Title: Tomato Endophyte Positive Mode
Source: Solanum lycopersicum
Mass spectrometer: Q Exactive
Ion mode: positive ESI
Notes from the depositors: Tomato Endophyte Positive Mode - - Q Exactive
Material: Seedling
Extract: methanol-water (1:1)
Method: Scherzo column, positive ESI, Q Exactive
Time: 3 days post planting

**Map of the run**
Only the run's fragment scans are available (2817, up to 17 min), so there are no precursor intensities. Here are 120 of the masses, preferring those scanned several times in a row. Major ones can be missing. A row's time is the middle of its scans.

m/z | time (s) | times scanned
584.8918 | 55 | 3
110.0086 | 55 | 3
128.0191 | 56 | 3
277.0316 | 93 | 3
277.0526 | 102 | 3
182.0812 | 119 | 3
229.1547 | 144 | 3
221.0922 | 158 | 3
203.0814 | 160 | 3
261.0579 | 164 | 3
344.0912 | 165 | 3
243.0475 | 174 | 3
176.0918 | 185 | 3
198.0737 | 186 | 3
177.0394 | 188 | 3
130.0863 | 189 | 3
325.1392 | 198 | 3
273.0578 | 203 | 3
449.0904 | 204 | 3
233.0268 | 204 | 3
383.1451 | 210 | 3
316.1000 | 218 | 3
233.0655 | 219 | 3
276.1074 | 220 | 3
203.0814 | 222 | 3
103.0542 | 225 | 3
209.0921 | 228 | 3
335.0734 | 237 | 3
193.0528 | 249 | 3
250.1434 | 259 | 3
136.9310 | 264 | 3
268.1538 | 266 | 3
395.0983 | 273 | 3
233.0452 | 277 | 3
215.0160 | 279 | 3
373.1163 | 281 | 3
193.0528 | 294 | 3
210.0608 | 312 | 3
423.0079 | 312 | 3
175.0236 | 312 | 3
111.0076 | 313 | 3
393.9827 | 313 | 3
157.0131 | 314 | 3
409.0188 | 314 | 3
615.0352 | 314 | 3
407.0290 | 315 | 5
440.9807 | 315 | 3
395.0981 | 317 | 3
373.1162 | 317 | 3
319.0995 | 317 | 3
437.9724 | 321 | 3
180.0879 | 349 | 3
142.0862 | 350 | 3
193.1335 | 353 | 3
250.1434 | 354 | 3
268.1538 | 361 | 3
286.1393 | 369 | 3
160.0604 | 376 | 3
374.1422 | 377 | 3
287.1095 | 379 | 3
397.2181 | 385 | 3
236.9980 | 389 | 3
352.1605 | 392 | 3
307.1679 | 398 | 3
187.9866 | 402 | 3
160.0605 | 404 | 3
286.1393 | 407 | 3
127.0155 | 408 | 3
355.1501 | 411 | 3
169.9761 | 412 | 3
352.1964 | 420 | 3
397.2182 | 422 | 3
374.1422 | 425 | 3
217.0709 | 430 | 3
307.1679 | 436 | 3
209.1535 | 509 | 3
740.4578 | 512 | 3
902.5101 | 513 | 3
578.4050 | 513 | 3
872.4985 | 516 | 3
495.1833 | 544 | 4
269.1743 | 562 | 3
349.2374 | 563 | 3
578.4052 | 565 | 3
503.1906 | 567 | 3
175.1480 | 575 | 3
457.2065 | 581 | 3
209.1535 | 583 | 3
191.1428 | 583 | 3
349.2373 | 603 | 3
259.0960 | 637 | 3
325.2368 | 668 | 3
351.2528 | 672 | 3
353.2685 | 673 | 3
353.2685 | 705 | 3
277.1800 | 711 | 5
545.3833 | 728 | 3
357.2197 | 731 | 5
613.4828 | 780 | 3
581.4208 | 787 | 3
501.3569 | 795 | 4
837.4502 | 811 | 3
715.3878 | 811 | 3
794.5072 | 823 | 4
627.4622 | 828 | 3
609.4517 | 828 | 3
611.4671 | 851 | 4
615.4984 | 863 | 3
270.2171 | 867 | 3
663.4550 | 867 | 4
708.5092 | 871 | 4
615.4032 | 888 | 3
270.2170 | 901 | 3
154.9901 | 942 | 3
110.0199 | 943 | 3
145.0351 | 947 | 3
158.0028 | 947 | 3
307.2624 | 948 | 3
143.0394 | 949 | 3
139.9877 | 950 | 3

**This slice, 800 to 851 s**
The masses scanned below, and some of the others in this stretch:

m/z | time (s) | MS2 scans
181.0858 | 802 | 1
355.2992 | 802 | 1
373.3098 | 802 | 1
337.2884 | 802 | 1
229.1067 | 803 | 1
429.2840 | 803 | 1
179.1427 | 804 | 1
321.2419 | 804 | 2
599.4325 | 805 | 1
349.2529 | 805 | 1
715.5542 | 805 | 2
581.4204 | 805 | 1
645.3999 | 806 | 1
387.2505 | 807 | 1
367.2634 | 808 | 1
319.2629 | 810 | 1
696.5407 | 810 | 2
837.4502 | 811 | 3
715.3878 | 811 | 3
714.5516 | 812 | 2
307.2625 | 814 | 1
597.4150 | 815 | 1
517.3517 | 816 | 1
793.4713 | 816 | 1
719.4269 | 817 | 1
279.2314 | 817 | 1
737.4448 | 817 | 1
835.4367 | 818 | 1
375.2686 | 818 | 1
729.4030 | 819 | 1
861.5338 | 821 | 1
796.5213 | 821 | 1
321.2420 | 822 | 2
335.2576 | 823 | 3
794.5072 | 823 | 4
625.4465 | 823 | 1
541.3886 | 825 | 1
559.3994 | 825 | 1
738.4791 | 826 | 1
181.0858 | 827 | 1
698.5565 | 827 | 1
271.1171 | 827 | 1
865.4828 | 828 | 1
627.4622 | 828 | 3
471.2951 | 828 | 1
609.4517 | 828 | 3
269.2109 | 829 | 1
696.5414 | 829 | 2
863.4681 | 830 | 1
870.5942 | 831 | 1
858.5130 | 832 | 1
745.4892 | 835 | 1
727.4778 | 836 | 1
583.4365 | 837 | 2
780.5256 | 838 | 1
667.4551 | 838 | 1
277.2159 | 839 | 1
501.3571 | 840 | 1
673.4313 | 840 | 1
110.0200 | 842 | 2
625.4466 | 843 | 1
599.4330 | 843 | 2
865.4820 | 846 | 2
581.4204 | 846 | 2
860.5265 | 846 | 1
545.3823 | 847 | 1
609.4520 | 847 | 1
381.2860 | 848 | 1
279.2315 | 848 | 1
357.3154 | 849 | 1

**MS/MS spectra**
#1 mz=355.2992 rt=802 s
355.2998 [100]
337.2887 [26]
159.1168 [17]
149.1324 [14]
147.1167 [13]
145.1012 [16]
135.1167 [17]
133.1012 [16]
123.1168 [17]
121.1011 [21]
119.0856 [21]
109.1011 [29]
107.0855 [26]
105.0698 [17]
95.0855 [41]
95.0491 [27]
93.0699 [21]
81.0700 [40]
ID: Ion formula C25H39O+; adduct and structure open. (p = 1.00).
Peak formulas, by exact mass: 81.0700: C6H9+; 93.0699: C7H9+; 95.0491: C6H7O+; 95.0855: C7H11+; 105.0698: C8H9+; 107.0855: C8H11+; 109.1011: C8H13+; 119.0856: C9H11+; 121.1011: C9H13+; 123.1168: C9H15+; 133.1012: C10H13+; 135.1167: C10H15+; 145.1012: C11H13+; 147.1167: C11H15+; 149.1324: C11H17+; 159.1168: C12H15+; 337.2887: C25H37+; 355.2998: C25H39O+ (precursor)

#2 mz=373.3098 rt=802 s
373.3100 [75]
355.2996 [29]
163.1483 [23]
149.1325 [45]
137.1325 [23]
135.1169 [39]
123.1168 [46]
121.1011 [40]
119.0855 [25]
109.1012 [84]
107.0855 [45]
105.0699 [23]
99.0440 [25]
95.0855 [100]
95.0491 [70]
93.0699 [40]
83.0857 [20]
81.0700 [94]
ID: Ion formula C25H41O2+; adduct and structure open. (p = 0.99).
Peak formulas, by exact mass: 81.0700: C6H9+; 83.0857: C6H11+; 93.0699: C7H9+; 95.0491: C6H7O+; 95.0855: C7H11+; 99.0440: C5H7O2+; 105.0699: C8H9+; 107.0855: C8H11+; 109.1012: C8H13+; 119.0855: C9H11+; 121.1011: C9H13+; 123.1168: C9H15+; 135.1169: C10H15+; 137.1325: C10H17+; 149.1325: C11H17+; 163.1483: C12H19+; 355.2996: C25H39O+; 373.3100: C25H41O2+ (precursor)

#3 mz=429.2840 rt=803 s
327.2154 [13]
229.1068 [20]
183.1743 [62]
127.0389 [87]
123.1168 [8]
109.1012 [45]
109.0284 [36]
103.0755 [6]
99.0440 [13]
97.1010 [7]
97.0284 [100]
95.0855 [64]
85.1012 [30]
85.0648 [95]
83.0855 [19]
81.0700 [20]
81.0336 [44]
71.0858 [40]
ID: Ion formula C23H41O7+; adduct and structure open. (p = 0.94).
Peak formulas, by exact mass: 71.0858: C5H11+; 81.0336: C5H5O+; 81.0700: C6H9+; 83.0855: C6H11+; 85.0648: C5H9O+; 85.1012: C6H13+; 95.0855: C7H11+; 97.0284: C5H5O2+; 97.1010: C7H13+; 99.0440: C5H7O2+; 103.0755: C5H11O2+; 109.0284: C6H5O2+; 109.1012: C8H13+; 123.1168: C9H15+; 127.0389: C6H7O3+; 183.1743: C12H23O+; 229.1068: C11H17O5+; 327.2154: C18H31O5+

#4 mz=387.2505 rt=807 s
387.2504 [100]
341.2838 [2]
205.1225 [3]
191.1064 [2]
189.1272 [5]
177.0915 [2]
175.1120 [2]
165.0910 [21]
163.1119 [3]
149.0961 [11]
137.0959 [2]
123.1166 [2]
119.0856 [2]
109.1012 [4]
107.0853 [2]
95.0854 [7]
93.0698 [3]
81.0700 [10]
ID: Fragments with one fitting formula: 163.1119 C11H15O+, 149.0961 C10H13O+, 137.0959 C9H13O+, 123.1166 C9H15+, 119.0856 C9H11+, 109.1012 C8H13+, 107.0853 C8H11+, 95.0854 C7H11+, 93.0698 C7H9+, 81.0700 C6H9+. Formula candidates: C22H36NaO4+ 0.12.

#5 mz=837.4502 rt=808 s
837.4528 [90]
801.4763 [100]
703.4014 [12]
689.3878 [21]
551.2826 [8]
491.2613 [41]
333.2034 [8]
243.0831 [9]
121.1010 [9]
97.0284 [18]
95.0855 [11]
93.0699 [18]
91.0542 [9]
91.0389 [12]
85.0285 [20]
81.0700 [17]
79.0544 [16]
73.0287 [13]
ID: Losses from the precursor: HCl to 801.4763. Fragments with one fitting formula: 121.1010 C9H13+, 97.0284 C5H5O2+, 95.0855 C7H11+, 93.0699 C7H9+, 91.0542 C7H7+, 91.0389 C3H7O3+, 85.0285 C4H5O2+, 81.0700 C6H9+, 79.0544 C6H7+, 73.0287 C3H5O2+.

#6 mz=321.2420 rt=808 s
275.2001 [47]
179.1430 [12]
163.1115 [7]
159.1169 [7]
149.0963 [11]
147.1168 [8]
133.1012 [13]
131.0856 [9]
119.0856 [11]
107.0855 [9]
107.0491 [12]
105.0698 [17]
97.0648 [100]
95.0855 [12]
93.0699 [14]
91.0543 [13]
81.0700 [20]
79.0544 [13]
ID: Tentatively the lipid FA 18:4;O ethyl ester (C20H32O3, [M+H]+). (p = 0.67).
Peak formulas, by exact mass: 79.0544: C6H7+; 81.0700: C6H9+; 91.0543: C7H7+; 93.0699: C7H9+; 95.0855: C7H11+; 97.0648: C6H9O+; 105.0698: C8H9+; 107.0491: C7H7O+; 107.0855: C8H11+; 119.0856: C9H11+; 131.0856: C10H11+; 133.1012: C10H13+; 147.1168: C11H15+; 149.0963: C10H13O+; 159.1169: C12H15+; 163.1115: C11H15O+; 179.1430: C12H19O+; 275.2001: C18H27O2+

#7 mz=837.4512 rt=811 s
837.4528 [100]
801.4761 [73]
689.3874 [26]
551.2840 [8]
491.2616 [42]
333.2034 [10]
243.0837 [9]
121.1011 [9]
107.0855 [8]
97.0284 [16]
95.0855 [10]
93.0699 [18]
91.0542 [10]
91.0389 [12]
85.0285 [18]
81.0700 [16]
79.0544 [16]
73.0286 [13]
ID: Losses from the precursor: HCl to 801.4761. Fragments with one fitting formula: 121.1011 C9H13+, 107.0855 C8H11+, 97.0284 C5H5O2+, 95.0855 C7H11+, 93.0699 C7H9+, 91.0542 C7H7+, 91.0389 C3H7O3+, 85.0285 C4H5O2+, 81.0700 C6H9+, 79.0544 C6H7+, 73.0286 C3H5O2+.

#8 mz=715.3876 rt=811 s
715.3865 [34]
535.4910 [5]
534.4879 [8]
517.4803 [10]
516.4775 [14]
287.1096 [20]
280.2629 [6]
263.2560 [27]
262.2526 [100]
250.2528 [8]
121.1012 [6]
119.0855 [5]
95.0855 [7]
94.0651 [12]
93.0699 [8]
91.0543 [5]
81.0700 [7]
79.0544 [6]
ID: Ion formula probably C34H60NaO14+. Much of the strong signal is not assigned to this ion.

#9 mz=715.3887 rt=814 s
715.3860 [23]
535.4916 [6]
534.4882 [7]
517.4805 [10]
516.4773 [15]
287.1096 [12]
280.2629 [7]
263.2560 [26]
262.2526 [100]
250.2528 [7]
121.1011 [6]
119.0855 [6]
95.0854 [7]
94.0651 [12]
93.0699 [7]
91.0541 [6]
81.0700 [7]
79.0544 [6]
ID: Ion formula probably C34H60NaO14+. Much of the strong signal is not assigned to this ion.

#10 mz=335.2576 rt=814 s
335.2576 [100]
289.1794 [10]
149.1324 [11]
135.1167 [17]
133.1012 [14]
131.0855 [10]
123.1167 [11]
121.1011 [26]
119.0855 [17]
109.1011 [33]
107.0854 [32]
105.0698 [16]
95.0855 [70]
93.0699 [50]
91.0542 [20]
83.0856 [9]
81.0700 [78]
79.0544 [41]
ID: Tentatively the lipid MG 18:3 (C21H36O4, [M+H-H2O]+). (p = 0.69).
Peak formulas, by exact mass: 79.0544: C6H7+; 81.0700: C6H9+; 83.0856: C6H11+; 91.0542: C7H7+; 93.0699: C7H9+; 95.0855: C7H11+; 105.0698: C8H9+; 107.0854: C8H11+; 109.1011: C8H13+; 119.0855: C9H11+; 121.1011: C9H13+; 123.1167: C9H15+; 131.0855: C10H11+; 133.1012: C10H13+; 135.1167: C10H15+; 149.1324: C11H17+; 335.2576: C21H35O3+ (precursor)

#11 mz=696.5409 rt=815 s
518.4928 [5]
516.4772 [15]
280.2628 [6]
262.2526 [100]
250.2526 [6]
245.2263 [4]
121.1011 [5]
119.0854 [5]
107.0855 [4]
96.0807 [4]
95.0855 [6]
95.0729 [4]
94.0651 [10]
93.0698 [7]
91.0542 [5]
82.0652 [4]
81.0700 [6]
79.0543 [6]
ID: Tentatively the lipid HexCer 34:3;O2 (C40H73NO8, [M+H]+). (p = 0.56).
Peak formulas, by exact mass: 79.0543: C6H7+; 81.0700: C6H9+; 91.0542: C7H7+; 93.0698: C7H9+; 94.0651: C6H8N+; 95.0855: C7H11+; 96.0807: C6H10N+; 107.0855: C8H11+; 119.0854: C9H11+; 121.1011: C9H13+; 245.2263: C18H29+; 250.2526: C17H32N+; 262.2526: C18H32N+; 280.2628: C18H34NO+; 516.4772: C34H62NO2+; 518.4928: C34H64NO2+

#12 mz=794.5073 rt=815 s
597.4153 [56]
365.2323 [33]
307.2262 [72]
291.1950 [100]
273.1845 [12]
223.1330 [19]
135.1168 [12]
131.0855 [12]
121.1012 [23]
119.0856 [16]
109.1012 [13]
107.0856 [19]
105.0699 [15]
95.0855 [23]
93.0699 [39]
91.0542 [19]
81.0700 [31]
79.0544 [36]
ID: C43H72NO12+; most likely C43H68O12 as [M+NH4]+. No structure assigned. (p = 0.90).
Peak formulas, by exact mass: 79.0544: C6H7+; 81.0700: C6H9+; 91.0542: C7H7+; 93.0699: C7H9+; 95.0855: C7H11+; 105.0699: C8H9+; 107.0856: C8H11+; 109.1012: C8H13+; 119.0856: C9H11+; 121.1012: C9H13+; 131.0855: C10H11+; 135.1168: C10H15+; 223.1330: C13H19O3+; 273.1845: C18H25O2+; 291.1950: C18H27O3+; 307.2262: C19H31O3+; 365.2323: C21H33O5+; 597.4153: C37H57O6+

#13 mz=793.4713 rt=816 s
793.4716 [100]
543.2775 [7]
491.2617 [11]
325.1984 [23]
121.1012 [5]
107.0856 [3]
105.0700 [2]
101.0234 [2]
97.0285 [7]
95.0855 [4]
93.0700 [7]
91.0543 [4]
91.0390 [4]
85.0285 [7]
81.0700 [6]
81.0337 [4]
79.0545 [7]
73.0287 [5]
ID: Fragments with one fitting formula: 121.1012 C9H13+, 107.0856 C8H11+, 105.0700 C8H9+, 101.0234 C4H5O3+, 97.0285 C5H5O2+, 95.0855 C7H11+, 93.0700 C7H9+, 91.0543 C7H7+, 91.0390 C3H7O3+, 85.0285 C4H5O2+, 81.0700 C6H9+, 81.0337 C5H5O+, 79.0545 C6H7+, 73.0287 C3H5O2+. Commonly read as 91.0543 (benzyl or tropylium), though other structures fit.

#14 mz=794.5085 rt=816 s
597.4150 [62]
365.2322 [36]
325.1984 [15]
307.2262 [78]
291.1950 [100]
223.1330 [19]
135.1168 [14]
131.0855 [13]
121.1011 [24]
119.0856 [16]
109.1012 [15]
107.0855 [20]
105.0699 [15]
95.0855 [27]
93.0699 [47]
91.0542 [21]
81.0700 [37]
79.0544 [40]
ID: C43H72NO12+; most likely C43H68O12 as [M+NH4]+. No structure assigned. (p = 0.89).
Peak formulas, by exact mass: 79.0544: C6H7+; 81.0700: C6H9+; 91.0542: C7H7+; 93.0699: C7H9+; 95.0855: C7H11+; 105.0699: C8H9+; 107.0855: C8H11+; 109.1012: C8H13+; 119.0856: C9H11+; 121.1011: C9H13+; 131.0855: C10H11+; 135.1168: C10H15+; 223.1330: C13H19O3+; 291.1950: C18H27O3+; 307.2262: C19H31O3+; 365.2322: C21H33O5+; 597.4150: C37H57O6+

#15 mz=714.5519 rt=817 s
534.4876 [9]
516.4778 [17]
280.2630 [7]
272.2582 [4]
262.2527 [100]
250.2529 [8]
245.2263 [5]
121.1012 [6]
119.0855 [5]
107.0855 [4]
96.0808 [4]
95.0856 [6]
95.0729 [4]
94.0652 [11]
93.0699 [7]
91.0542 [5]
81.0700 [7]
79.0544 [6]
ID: Tentatively the lipid HexCer 34:2;O3 (C40H75NO9, [M+H]+). (p = 0.62).
Peak formulas, by exact mass: 79.0544: C6H7+; 81.0700: C6H9+; 91.0542: C7H7+; 93.0699: C7H9+; 94.0652: C6H8N+; 95.0856: C7H11+; 96.0808: C6H10N+; 107.0855: C8H11+; 119.0855: C9H11+; 121.1012: C9H13+; 245.2263: C18H29+; 250.2529: C17H32N+; 262.2527: C18H32N+; 272.2582: C16H34NO2+; 280.2630: C18H34NO+; 516.4778: C34H62NO2+; 534.4876: C34H64NO3+

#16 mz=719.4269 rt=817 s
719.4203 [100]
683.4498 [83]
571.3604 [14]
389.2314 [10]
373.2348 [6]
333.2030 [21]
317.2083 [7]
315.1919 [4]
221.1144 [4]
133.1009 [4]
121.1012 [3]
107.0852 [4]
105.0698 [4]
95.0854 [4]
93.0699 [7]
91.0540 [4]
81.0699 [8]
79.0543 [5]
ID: Losses from the precursor: HCl to 683.4498. Fragments with one fitting formula: 107.0852 C8H11+, 95.0854 C7H11+, 93.0699 C7H9+, 81.0699 C6H9+, 79.0543 C6H7+.

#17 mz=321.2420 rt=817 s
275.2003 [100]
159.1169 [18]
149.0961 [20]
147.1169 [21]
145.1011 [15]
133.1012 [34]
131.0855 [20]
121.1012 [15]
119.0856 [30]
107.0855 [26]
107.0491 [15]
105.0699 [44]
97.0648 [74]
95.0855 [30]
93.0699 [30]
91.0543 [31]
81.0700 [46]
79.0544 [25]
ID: Tentatively the lipid FA 18:4;O ethyl ester (C20H32O3, [M+H]+). (p = 0.69).
Peak formulas, by exact mass: 79.0544: C6H7+; 81.0700: C6H9+; 91.0543: C7H7+; 93.0699: C7H9+; 95.0855: C7H11+; 97.0648: C6H9O+; 105.0699: C8H9+; 107.0491: C7H7O+; 107.0855: C8H11+; 119.0856: C9H11+; 121.1012: C9H13+; 131.0855: C10H11+; 133.1012: C10H13+; 145.1011: C11H13+; 147.1169: C11H15+; 149.0961: C10H13O+; 159.1169: C12H15+; 275.2003: C18H27O2+

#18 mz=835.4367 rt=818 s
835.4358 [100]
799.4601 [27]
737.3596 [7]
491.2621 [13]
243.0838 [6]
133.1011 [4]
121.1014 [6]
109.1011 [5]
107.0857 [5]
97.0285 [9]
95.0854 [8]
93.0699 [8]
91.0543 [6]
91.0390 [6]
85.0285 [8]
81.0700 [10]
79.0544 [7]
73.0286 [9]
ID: Losses from the precursor: HCl to 799.4601. Fragments with one fitting formula: 133.1011 C10H13+, 121.1014 C9H13+, 109.1011 C8H13+, 107.0857 C8H11+, 97.0285 C5H5O2+, 95.0854 C7H11+, 93.0699 C7H9+, 91.0543 C7H7+, 91.0390 C3H7O3+, 85.0285 C4H5O2+, 81.0700 C6H9+, 79.0544 C6H7+, 73.0286 C3H5O2+. Commonly read as 91.0543 (benzyl or tropylium), though other structures fit.

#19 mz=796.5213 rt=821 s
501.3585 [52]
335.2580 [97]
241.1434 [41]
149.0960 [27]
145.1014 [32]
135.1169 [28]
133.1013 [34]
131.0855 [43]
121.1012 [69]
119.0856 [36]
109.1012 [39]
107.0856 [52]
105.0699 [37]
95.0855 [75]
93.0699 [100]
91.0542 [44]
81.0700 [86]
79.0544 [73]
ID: Fragments with one fitting formula: 149.0960 C10H13O+, 145.1014 C11H13+, 135.1169 C10H15+, 133.1013 C10H13+, 131.0855 C10H11+, 121.1012 C9H13+, 119.0856 C9H11+, 109.1012 C8H13+, 107.0856 C8H11+, 105.0699 C8H9+, 95.0855 C7H11+, 93.0699 C7H9+, 91.0542 C7H7+, 81.0700 C6H9+, 79.0544 C6H7+. Commonly read as 91.0542 (benzyl or tropylium), though other structures fit.

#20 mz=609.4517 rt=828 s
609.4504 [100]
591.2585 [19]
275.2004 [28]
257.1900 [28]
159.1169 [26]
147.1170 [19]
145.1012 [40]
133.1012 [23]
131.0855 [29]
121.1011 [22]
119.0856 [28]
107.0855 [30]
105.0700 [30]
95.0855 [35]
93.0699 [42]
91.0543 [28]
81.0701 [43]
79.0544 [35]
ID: Ion formula probably C39H61O5+. (p = 0.74).
Peak formulas, by exact mass: 79.0544: C6H7+; 81.0701: C6H9+; 91.0543: C7H7+; 93.0699: C7H9+; 95.0855: C7H11+; 105.0700: C8H9+; 107.0855: C8H11+; 119.0856: C9H11+; 121.1011: C9H13+; 131.0855: C10H11+; 133.1012: C10H13+; 145.1012: C11H13+; 147.1170: C11H15+; 159.1169: C12H15+; 257.1900: C18H25O+; 275.2004: C18H27O2+; 609.4504: C39H61O5+ (precursor)

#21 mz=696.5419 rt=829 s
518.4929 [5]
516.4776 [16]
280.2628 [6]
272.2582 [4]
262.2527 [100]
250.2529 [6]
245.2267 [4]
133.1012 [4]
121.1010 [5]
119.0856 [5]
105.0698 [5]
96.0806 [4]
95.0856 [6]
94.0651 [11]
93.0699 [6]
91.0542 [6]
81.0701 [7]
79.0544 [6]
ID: Tentatively the lipid HexCer 34:3;O2 (C40H73NO8, [M+H]+). (p = 0.56).
Peak formulas, by exact mass: 79.0544: C6H7+; 81.0701: C6H9+; 91.0542: C7H7+; 93.0699: C7H9+; 94.0651: C6H8N+; 95.0856: C7H11+; 96.0806: C6H10N+; 105.0698: C8H9+; 119.0856: C9H11+; 121.1010: C9H13+; 133.1012: C10H13+; 250.2529: C17H32N+; 262.2527: C18H32N+; 280.2628: C18H34NO+; 516.4776: C34H62NO2+; 518.4929: C34H64NO2+

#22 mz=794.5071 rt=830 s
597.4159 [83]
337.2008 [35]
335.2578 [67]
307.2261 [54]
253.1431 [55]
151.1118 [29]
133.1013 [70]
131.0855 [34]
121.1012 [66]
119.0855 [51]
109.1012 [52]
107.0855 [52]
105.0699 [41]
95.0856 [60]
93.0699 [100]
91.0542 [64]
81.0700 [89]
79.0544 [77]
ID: Fragments with one fitting formula: 151.1118 C10H15O+, 133.1013 C10H13+, 131.0855 C10H11+, 121.1012 C9H13+, 119.0855 C9H11+, 109.1012 C8H13+, 107.0855 C8H11+, 105.0699 C8H9+, 95.0856 C7H11+, 93.0699 C7H9+, 91.0542 C7H7+, 81.0700 C6H9+, 79.0544 C6H7+. Commonly read as 91.0542 (benzyl or tropylium), though other structures fit.

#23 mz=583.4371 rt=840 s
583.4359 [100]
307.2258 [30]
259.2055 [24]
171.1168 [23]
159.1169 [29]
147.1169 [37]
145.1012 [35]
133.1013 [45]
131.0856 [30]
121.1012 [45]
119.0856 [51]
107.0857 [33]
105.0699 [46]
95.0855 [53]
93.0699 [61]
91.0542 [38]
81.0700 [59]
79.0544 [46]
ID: Formula candidates: C37H59O5+ 0.72. If C37H59O5+: fragments: 307.2258 C19H31O3+, 259.2055 C18H27O+, 171.1168 C13H15+, 159.1169 C12H15+, 147.1169 C11H15+, 145.1012 C11H13+, 133.1013 C10H13+, 131.0856 C10H11+, 121.1012 C9H13+, 119.0856 C9H11+, 107.0857 C8H11+, 105.0699 C8H9+, 95.0855 C7H11+, 93.0699 C7H9+, 91.0542 C7H7+, 81.0700 C6H9+, 79.0544 C6H7+.

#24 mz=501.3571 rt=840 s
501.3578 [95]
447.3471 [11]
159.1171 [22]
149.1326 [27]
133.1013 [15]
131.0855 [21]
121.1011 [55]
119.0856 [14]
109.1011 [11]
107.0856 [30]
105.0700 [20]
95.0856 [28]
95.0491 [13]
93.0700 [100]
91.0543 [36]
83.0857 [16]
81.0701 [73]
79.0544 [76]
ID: Ion formula probably C31H49O5+.
Peak formulas, by exact mass: 79.0544: C6H7+; 81.0701: C6H9+; 83.0857: C6H11+; 91.0543: C7H7+; 93.0700: C7H9+; 95.0491: C6H7O+; 95.0856: C7H11+; 105.0700: C8H9+; 107.0856: C8H11+; 109.1011: C8H13+; 119.0856: C9H11+; 121.1011: C9H13+; 131.0855: C10H11+; 133.1013: C10H13+; 149.1326: C11H17+; 159.1171: C12H15+; 447.3471: C28H47O4+; 501.3578: C31H49O5+ (precursor)

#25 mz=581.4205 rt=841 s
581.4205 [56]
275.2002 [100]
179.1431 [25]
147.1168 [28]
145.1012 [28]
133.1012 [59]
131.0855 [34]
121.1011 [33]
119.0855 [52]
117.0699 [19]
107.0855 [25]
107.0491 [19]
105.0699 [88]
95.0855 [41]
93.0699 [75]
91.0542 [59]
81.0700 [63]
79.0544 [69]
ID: Formula candidates: C37H57O5+ 0.73. If C37H57O5+: fragments: 275.2002 C18H27O2+, 179.1431 C12H19O+, 147.1168 C11H15+, 145.1012 C11H13+, 133.1012 C10H13+, 131.0855 C10H11+, 121.1011 C9H13+, 119.0855 C9H11+, 117.0699 C9H9+, 107.0855 C8H11+, 107.0491 C7H7O+, 105.0699 C8H9+, 95.0855 C7H11+, 93.0699 C7H9+, 91.0542 C7H7+, 81.0700 C6H9+, 79.0544 C6H7+.

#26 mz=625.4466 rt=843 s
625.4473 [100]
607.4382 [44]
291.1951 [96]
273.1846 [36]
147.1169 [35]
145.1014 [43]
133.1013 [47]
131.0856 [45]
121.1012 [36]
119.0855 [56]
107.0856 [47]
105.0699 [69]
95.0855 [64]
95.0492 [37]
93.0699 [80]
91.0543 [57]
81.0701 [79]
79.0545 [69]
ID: Ion formula probably C39H61O6+. (p = 0.56).
Peak formulas, by exact mass: 79.0545: C6H7+; 81.0701: C6H9+; 91.0543: C7H7+; 93.0699: C7H9+; 95.0492: C6H7O+; 95.0855: C7H11+; 105.0699: C8H9+; 107.0856: C8H11+; 119.0855: C9H11+; 121.1012: C9H13+; 131.0856: C10H11+; 133.1013: C10H13+; 145.1014: C11H13+; 147.1169: C11H15+; 273.1846: C18H25O2+; 291.1951: C18H27O3+; 625.4473: C39H61O6+ (precursor)

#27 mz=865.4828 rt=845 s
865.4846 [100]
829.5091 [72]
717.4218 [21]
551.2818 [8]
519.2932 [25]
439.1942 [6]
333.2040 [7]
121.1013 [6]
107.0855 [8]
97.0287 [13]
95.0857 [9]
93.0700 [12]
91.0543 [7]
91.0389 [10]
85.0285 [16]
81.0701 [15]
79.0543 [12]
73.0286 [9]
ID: Losses from the precursor: HCl to 829.5091. Fragments with one fitting formula: 121.1013 C9H13+, 107.0855 C8H11+, 97.0287 C5H5O2+, 95.0857 C7H11+, 93.0700 C7H9+, 91.0543 C7H7+, 91.0389 C3H7O3+, 85.0285 C4H5O2+, 81.0701 C6H9+, 79.0543 C6H7+, 73.0286 C3H5O2+.

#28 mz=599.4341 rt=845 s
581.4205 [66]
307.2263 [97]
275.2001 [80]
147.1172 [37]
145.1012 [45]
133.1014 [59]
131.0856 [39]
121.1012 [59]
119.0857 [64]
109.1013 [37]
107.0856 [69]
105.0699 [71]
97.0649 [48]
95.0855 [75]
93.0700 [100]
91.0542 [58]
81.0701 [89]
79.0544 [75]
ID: Fragments with one fitting formula: 147.1172 C11H15+, 145.1012 C11H13+, 133.1014 C10H13+, 131.0856 C10H11+, 121.1012 C9H13+, 119.0857 C9H11+, 109.1013 C8H13+, 107.0856 C8H11+, 105.0699 C8H9+, 97.0649 C6H9O+, 95.0855 C7H11+, 93.0700 C7H9+, 91.0542 C7H7+, 81.0701 C6H9+, 79.0544 C6H7+. Commonly read as 91.0542 (benzyl or tropylium), though other structures fit. Formula candidates: C30H63O11+ 0.46; C34H63O6S+ 0.22.

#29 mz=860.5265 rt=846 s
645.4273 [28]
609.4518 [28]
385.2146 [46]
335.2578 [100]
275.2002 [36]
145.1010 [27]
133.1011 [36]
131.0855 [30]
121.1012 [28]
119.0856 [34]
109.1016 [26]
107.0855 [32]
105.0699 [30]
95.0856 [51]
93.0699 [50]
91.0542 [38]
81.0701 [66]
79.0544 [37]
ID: Fragments with one fitting formula: 145.1010 C11H13+, 133.1011 C10H13+, 131.0855 C10H11+, 121.1012 C9H13+, 119.0856 C9H11+, 109.1016 C8H13+, 107.0855 C8H11+, 105.0699 C8H9+, 95.0856 C7H11+, 93.0699 C7H9+, 91.0542 C7H7+, 81.0701 C6H9+, 79.0544 C6H7+. Commonly read as 91.0542 (benzyl or tropylium), though other structures fit.

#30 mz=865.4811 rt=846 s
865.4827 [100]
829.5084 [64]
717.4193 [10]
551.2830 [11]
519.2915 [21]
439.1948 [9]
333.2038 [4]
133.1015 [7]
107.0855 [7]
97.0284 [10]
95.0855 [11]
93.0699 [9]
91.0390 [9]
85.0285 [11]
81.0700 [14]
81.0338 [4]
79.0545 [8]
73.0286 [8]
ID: Fragments with one fitting formula: 133.1015 C10H13+, 107.0855 C8H11+, 97.0284 C5H5O2+, 95.0855 C7H11+, 93.0699 C7H9+, 91.0390 C3H7O3+, 85.0285 C4H5O2+, 81.0700 C6H9+, 81.0338 C5H5O+, 79.0545 C6H7+, 73.0286 C3H5O2+.

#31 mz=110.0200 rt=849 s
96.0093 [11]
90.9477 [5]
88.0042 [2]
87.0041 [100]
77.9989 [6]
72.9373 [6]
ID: Likely inorganic or metal-containing ion. (p = 0.92)

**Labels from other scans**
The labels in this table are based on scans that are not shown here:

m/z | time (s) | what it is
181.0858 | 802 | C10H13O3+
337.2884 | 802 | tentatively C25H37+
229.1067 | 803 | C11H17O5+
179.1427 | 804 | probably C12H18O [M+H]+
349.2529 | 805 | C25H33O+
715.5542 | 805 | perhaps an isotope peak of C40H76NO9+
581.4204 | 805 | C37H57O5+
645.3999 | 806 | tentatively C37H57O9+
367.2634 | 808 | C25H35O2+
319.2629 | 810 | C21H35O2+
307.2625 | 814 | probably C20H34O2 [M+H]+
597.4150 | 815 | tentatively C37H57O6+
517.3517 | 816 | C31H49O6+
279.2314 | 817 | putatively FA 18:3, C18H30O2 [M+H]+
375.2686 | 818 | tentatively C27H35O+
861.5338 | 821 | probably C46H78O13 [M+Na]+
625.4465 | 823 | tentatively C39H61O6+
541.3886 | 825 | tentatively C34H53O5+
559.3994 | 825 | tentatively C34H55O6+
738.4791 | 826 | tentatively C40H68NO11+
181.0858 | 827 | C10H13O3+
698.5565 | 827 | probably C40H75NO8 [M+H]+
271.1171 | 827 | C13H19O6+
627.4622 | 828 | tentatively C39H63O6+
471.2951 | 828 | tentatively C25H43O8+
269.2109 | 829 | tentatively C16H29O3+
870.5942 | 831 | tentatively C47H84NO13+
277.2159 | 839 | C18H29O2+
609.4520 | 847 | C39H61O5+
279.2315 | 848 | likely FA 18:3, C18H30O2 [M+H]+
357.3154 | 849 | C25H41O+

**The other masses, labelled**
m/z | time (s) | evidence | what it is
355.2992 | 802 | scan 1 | C25H39O+
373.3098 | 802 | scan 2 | C25H41O2+
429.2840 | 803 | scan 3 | C23H41O7+
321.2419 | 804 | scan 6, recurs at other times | tentatively FA 18:4;O ethyl ester, C20H32O3 [M+H]+ (perhaps background, or a peak's tail)
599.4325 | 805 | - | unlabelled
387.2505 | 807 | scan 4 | unlabelled
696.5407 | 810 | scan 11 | tentatively HexCer 34:3;O2, C40H73NO8 [M+H]+
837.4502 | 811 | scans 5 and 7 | unlabelled
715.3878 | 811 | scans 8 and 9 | tentatively C34H60NaO14+ (the spectrum may be mixed)
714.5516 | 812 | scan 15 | tentatively HexCer 34:2;O3, C40H75NO9 [M+H]+
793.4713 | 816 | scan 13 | unlabelled
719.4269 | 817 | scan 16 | unlabelled
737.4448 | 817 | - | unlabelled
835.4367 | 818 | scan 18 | unlabelled
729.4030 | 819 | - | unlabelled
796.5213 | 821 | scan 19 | unlabelled
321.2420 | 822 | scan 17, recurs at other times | tentatively FA 18:4;O ethyl ester, C20H32O3 [M+H]+ (perhaps background, or a peak's tail)
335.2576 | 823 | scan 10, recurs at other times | tentatively MG 18:3, C21H36O4 [M+H-H2O]+ (perhaps background, or a peak's tail)
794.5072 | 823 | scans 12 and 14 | probably C43H68O12 [M+NH4]+
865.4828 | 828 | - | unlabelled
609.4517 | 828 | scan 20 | tentatively C39H61O5+
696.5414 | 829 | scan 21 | tentatively HexCer 34:3;O2, C40H73NO8 [M+H]+
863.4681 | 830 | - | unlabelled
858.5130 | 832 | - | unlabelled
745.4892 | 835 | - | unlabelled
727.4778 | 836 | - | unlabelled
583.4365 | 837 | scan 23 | unlabelled
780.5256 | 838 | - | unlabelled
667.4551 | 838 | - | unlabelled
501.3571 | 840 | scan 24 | tentatively C31H49O5+
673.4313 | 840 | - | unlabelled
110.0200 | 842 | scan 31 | probably an inorganic or metal-containing ion
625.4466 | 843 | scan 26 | tentatively C39H61O6+
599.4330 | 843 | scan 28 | unlabelled
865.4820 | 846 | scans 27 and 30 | unlabelled
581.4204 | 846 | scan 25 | unlabelled
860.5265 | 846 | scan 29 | unlabelled
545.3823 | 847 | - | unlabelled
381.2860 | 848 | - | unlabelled